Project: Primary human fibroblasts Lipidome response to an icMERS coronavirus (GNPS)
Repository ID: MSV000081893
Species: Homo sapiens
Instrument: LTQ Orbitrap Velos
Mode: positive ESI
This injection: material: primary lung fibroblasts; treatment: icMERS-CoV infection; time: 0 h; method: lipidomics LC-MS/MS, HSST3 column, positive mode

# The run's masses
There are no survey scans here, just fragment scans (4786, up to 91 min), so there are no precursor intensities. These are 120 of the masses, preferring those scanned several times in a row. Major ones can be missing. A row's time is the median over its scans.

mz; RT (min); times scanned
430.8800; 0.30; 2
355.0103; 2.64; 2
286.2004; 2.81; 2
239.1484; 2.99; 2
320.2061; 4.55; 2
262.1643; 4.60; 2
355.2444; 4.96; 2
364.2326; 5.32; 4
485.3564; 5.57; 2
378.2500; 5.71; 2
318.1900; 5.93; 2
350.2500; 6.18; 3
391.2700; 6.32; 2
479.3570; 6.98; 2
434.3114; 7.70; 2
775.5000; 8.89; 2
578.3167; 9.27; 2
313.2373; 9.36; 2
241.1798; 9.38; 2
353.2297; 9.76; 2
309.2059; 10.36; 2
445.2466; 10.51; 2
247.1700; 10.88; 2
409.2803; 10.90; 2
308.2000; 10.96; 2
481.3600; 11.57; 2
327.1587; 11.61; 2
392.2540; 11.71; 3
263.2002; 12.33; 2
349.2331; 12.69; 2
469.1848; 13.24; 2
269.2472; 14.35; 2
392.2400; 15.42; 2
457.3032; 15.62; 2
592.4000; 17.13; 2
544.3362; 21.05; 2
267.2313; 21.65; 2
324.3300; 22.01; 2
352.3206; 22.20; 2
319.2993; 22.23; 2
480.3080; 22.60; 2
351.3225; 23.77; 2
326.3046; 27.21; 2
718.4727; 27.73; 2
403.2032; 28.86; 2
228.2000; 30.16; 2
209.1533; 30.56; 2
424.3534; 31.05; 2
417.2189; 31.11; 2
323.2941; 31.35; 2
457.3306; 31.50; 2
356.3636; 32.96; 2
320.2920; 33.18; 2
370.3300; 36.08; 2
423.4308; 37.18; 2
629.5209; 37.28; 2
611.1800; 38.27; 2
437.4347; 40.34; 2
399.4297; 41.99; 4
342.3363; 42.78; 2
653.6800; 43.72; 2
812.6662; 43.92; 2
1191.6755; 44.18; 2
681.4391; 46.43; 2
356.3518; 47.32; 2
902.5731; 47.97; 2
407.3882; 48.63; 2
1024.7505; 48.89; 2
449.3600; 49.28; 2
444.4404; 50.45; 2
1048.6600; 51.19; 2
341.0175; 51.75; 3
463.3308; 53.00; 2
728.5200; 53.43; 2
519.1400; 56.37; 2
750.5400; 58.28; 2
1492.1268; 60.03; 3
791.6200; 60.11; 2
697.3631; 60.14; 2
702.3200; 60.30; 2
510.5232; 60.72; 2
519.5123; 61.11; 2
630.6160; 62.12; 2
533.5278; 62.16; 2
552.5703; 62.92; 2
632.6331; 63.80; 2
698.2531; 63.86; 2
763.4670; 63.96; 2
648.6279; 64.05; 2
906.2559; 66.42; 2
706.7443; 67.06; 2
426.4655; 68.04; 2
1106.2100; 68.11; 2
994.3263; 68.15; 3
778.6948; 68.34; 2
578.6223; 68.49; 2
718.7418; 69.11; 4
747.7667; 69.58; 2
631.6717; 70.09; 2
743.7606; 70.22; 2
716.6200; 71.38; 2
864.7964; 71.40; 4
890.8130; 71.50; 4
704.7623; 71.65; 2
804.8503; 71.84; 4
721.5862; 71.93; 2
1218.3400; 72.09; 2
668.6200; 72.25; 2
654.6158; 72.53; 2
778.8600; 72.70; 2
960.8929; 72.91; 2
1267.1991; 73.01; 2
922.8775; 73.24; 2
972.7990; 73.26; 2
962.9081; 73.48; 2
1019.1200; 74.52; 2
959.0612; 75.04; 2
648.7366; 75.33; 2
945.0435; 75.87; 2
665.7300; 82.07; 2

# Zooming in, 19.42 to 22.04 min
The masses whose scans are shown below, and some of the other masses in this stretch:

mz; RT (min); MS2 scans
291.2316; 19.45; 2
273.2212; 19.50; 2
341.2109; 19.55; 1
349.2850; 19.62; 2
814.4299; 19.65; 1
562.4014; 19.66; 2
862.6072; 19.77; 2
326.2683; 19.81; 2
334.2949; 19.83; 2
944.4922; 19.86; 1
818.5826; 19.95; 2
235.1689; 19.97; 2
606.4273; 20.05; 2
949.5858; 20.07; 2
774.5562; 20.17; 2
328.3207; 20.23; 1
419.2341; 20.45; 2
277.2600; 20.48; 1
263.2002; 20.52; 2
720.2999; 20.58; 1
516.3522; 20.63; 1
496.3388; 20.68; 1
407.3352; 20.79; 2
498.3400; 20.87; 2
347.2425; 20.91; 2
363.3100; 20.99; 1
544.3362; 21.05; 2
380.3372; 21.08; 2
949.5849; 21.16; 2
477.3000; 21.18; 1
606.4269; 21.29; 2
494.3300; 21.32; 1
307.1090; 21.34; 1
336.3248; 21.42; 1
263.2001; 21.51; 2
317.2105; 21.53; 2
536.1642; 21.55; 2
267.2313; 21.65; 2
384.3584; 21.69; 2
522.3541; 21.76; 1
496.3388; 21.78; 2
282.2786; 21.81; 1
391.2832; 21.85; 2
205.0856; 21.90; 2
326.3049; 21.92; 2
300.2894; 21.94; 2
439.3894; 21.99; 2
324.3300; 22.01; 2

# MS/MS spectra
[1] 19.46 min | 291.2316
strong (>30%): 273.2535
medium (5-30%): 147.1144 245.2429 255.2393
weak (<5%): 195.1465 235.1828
The ion is C19H31O2+. A better scan would help confirm this. Some main peaks are unassigned, so the spectrum may be mixed.

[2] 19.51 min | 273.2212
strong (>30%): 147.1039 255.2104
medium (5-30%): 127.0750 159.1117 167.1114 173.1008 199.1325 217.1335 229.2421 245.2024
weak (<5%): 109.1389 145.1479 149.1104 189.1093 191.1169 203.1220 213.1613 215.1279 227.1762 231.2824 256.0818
Tentative composition C19H29O+. Some main peaks are unassigned, so the spectrum may be mixed.

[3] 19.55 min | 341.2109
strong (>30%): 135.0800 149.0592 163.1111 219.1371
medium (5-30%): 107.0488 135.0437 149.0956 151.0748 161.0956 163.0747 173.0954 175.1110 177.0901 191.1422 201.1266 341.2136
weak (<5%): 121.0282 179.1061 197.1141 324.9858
C22H29O3+; most likely C22H28O3 as [M+H]+. No structure assigned. Estimated probability 0.85.
Annotated peaks:
341.2136 C22H29O3+ (precursor)
219.1371 C14H19O2+
201.1266 C14H17O+
191.1422 C13H19O+
179.1061 C11H15O2+
177.0901 C11H13O2+
175.1110 C12H15O+
173.0954 C12H13O+
163.1111 C11H15O+
163.0747 C10H11O2+
161.0956 C11H13O+
151.0748 C9H11O2+
149.0956 C10H13O+
149.0592 C9H9O2+
135.0800 C9H11O+
135.0437 C8H7O2+
107.0488 C7H7O+

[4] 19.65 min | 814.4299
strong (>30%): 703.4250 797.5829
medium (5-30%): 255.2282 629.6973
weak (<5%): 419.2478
Tentative composition C51H60NO8+. A better scan would help confirm this. Some main peaks are unassigned, so the spectrum may be mixed.

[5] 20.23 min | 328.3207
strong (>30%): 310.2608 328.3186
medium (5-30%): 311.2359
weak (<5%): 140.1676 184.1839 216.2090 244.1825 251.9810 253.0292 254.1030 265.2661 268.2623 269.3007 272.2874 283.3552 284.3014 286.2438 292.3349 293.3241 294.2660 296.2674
Tentative composition C20H42NO2+.

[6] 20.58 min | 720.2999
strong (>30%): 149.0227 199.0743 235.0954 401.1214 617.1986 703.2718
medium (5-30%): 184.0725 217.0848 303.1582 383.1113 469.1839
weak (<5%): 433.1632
Tentative composition C39H46NO12+. Estimated probability 0.69.
Annotated peaks:
703.2718 C39H43O12+
617.1986 C34H33O11+
469.1839 C26H29O8+
433.1632 C26H25O6+
401.1214 C21H21O8+
383.1113 C21H19O7+
303.1582 C18H23O4+
235.0954 C13H15O4+
217.0848 C13H13O3+
199.0743 C13H11O2+
149.0227 C8H5O3+

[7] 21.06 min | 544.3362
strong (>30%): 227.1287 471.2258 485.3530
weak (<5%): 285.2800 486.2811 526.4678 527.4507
The ion is C26H52NNaO7P+. A better scan would help confirm this. Some main peaks are unassigned, so the spectrum may be mixed.

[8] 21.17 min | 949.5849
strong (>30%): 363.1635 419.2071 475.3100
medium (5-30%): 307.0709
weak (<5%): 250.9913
Tentative composition C56H87O8P2+. A better scan would help confirm this. Estimated probability 0.74.
Possible structures for C28H43O4P [2M+H]+ (probability):
bis(2,4-ditert-butylphenyl) hydrogen phosphate, CC(C)(C)c1ccc(OP(=O)(O)Oc2ccc(C(C)(C)C)cc2C(C)(C)C)c(C(C)(C)C)c1 29%
bis(2,6-ditert-butylphenyl) hydrogen phosphate, CC(C)(C)c1cccc(C(C)(C)C)c1OP(=O)(O)Oc1c(C(C)(C)C)cccc1C(C)(C)C 3%
none of these 68%

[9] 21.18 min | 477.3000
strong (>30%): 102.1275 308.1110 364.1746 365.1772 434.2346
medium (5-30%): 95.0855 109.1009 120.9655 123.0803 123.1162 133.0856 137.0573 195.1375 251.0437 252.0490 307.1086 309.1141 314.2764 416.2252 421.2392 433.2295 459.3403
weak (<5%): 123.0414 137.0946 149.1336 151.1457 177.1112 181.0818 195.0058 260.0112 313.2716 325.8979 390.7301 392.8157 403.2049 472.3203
Small ions: 109.1009 C8H13+, 102.1275 C6H16N+, 95.0855 C7H11+.

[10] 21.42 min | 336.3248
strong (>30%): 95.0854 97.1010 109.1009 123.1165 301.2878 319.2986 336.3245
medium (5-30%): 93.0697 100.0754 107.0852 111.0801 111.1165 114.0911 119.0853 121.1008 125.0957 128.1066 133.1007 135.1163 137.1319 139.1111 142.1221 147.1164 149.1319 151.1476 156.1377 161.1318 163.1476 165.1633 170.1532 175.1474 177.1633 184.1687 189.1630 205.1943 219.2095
Tentatively the lipid FA 22:2 amide (C22H41NO, [M+H]+). Estimated probability 0.80.
Annotated peaks:
336.3245 C22H42NO+ (precursor)
319.2986 C22H39O+
301.2878 C22H37+
219.2095 C16H27+
205.1943 C15H25+
184.1687 C11H22NO+
177.1633 C13H21+
175.1474 C13H19+
170.1532 C10H20NO+
165.1633 C12H21+
163.1476 C12H19+
161.1318 C12H17+
156.1377 C9H18NO+
151.1476 C11H19+
149.1319 C11H17+
147.1164 C11H15+
142.1221 C8H16NO+
139.1111 C9H15O+
137.1319 C10H17+
135.1163 C10H15+
133.1007 C10H13+
128.1066 C7H14NO+
125.0957 C8H13O+
123.1165 C9H15+
121.1008 C9H13+
119.0853 C9H11+
114.0911 C6H12NO+
111.1165 C8H15+
111.0801 C7H11O+
109.1009 C8H13+
107.0852 C8H11+
100.0754 C5H10NO+
97.1010 C7H13+
95.0854 C7H11+
93.0697 C7H9+

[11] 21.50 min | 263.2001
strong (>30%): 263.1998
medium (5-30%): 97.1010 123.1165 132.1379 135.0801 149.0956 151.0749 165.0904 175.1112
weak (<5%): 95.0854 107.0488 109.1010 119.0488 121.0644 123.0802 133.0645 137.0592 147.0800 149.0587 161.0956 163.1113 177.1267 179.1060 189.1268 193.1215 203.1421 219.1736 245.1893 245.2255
C17H27O2+; most likely C17H26O2 as [M+H]+. No structure assigned. Estimated probability 0.76.
Annotated peaks:
263.1998 C17H27O2+ (precursor)
245.1893 C17H25O+
219.1736 C15H23O+
203.1421 C14H19O+
193.1215 C12H17O2+
189.1268 C13H17O+
179.1060 C11H15O2+
177.1267 C12H17O+
175.1112 C12H15O+
165.0904 C10H13O2+
163.1113 C11H15O+
161.0956 C11H13O+
151.0749 C9H11O2+
149.0956 C10H13O+
149.0587 C9H9O2+
147.0800 C10H11O+
137.0592 C8H9O2+
135.0801 C9H11O+
133.0645 C9H9O+
123.1165 C9H15+
123.0802 C8H11O+
121.0644 C8H9O+
119.0488 C8H7O+
109.1010 C8H13+
107.0488 C7H7O+
97.1010 C7H13+
95.0854 C7H11+

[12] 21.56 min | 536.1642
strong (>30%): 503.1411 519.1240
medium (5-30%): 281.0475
Reads as siloxane background ion. A better scan would help confirm this. Estimated probability 0.93.

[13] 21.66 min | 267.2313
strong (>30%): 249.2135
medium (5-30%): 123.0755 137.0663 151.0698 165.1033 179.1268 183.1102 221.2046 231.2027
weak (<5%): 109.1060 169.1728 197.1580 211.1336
The ion is C17H31O2+. A better scan would help confirm this. Some main peaks are unassigned, so the spectrum may be mixed.

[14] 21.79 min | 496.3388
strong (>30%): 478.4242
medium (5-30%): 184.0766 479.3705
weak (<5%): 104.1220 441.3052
Tentative composition C24H51NO7P+. Possibly formed in the source. Some main peaks are unassigned, so the spectrum may be mixed.

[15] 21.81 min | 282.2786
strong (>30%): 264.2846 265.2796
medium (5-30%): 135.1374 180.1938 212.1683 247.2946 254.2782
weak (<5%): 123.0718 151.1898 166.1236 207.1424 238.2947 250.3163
Tentative composition C18H36NO+. A better scan would help confirm this.

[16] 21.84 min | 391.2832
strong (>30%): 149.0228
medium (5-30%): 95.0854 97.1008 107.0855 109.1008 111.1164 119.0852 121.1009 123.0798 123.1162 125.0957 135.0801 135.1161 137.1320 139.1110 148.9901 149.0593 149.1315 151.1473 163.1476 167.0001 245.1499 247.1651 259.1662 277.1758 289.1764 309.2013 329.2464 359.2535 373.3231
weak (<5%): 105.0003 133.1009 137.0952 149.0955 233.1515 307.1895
Tentative composition C24H39O4+. Estimated probability 0.86.
Annotated peaks:
329.2464 C22H33O2+
307.1895 C18H27O4+
233.1515 C15H21O2+
163.1476 C12H19+
151.1473 C11H19+
149.1315 C11H17+
149.0955 C10H13O+
149.0593 C9H9O2+
149.0228 C8H5O3+
139.1110 C9H15O+
137.1320 C10H17+
137.0952 C9H13O+
135.1161 C10H15+
135.0801 C9H11O+
133.1009 C10H13+
125.0957 C8H13O+
123.1162 C9H15+
123.0798 C8H11O+
121.1009 C9H13+
119.0852 C9H11+
111.1164 C8H15+
109.1008 C8H13+
107.0855 C8H11+
97.1008 C7H13+
95.0854 C7H11+

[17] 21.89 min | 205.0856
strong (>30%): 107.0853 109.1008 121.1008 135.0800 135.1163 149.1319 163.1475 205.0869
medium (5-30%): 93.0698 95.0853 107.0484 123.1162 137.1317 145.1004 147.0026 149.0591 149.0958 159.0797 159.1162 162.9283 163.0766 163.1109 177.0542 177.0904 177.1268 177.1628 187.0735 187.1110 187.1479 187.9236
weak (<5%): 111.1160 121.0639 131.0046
The ion is C12H13O3+.

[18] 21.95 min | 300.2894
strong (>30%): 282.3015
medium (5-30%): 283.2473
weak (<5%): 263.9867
The ion is C18H38NO2+. Some main peaks are unassigned, so the spectrum may be mixed.

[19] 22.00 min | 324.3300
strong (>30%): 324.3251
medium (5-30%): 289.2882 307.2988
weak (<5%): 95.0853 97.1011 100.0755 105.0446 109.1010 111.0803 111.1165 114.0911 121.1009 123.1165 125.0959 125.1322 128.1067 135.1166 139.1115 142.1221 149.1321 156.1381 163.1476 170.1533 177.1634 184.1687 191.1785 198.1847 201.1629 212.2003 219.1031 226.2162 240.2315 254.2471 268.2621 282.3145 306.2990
Small ions: 123.1165 C9H15+, 121.1009 C9H13+, 111.1165 C8H15+, 109.1010 C8H13+, 97.1011 C7H13+, 95.0853 C7H11+.

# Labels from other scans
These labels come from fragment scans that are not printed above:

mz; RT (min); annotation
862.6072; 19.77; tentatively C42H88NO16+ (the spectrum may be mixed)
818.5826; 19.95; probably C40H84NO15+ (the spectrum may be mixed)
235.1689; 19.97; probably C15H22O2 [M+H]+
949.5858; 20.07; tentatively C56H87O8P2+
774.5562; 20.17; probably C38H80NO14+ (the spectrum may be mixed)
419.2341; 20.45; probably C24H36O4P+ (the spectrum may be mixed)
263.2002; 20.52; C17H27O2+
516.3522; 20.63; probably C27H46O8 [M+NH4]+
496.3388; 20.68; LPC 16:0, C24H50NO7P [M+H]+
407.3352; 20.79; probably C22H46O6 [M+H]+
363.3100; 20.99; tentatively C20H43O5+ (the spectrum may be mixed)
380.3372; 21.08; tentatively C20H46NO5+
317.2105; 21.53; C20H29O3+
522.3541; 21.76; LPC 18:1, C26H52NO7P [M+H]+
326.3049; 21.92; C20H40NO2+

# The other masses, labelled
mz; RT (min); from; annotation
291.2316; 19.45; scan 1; probably C19H31O2+ (the spectrum may be mixed)
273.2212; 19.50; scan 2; tentatively C19H29O+ (the spectrum may be mixed)
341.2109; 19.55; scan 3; probably C22H28O3 [M+H]+
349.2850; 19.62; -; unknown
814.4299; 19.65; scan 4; tentatively C51H60NO8+ (the spectrum may be mixed)
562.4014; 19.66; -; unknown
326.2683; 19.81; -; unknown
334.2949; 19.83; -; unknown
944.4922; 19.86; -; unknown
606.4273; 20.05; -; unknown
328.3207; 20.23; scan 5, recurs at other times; tentatively C20H42NO2+ (perhaps background, or a peak's tail)
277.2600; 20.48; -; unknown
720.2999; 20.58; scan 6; tentatively C39H46NO12+
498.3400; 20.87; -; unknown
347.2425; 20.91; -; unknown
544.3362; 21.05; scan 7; probably C26H52NNaO7P+ (the spectrum may be mixed)
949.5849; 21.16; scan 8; tentatively C56H87O8P2+
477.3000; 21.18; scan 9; unknown
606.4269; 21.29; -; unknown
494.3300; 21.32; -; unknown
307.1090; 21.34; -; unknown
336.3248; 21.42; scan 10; tentatively FA 22:2 amide, C22H41NO [M+H]+, usually a lab contaminant
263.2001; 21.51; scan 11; probably C17H26O2 [M+H]+
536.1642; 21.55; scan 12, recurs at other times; probably a siloxane background ion (perhaps background, or a peak's tail)
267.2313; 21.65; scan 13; probably C17H31O2+ (the spectrum may be mixed)
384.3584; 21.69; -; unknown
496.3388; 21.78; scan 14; tentatively C24H51NO7P+ (the spectrum may be mixed)
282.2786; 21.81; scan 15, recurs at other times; tentatively C18H36NO+ (perhaps background, or a peak's tail)
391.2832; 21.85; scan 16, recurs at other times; tentatively C24H39O4+ (perhaps background, or a peak's tail)
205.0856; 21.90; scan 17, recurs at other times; probably C12H13O3+ (perhaps background, or a peak's tail)
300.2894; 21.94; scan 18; probably C18H38NO2+ (the spectrum may be mixed)
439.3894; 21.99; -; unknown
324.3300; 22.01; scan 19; unknown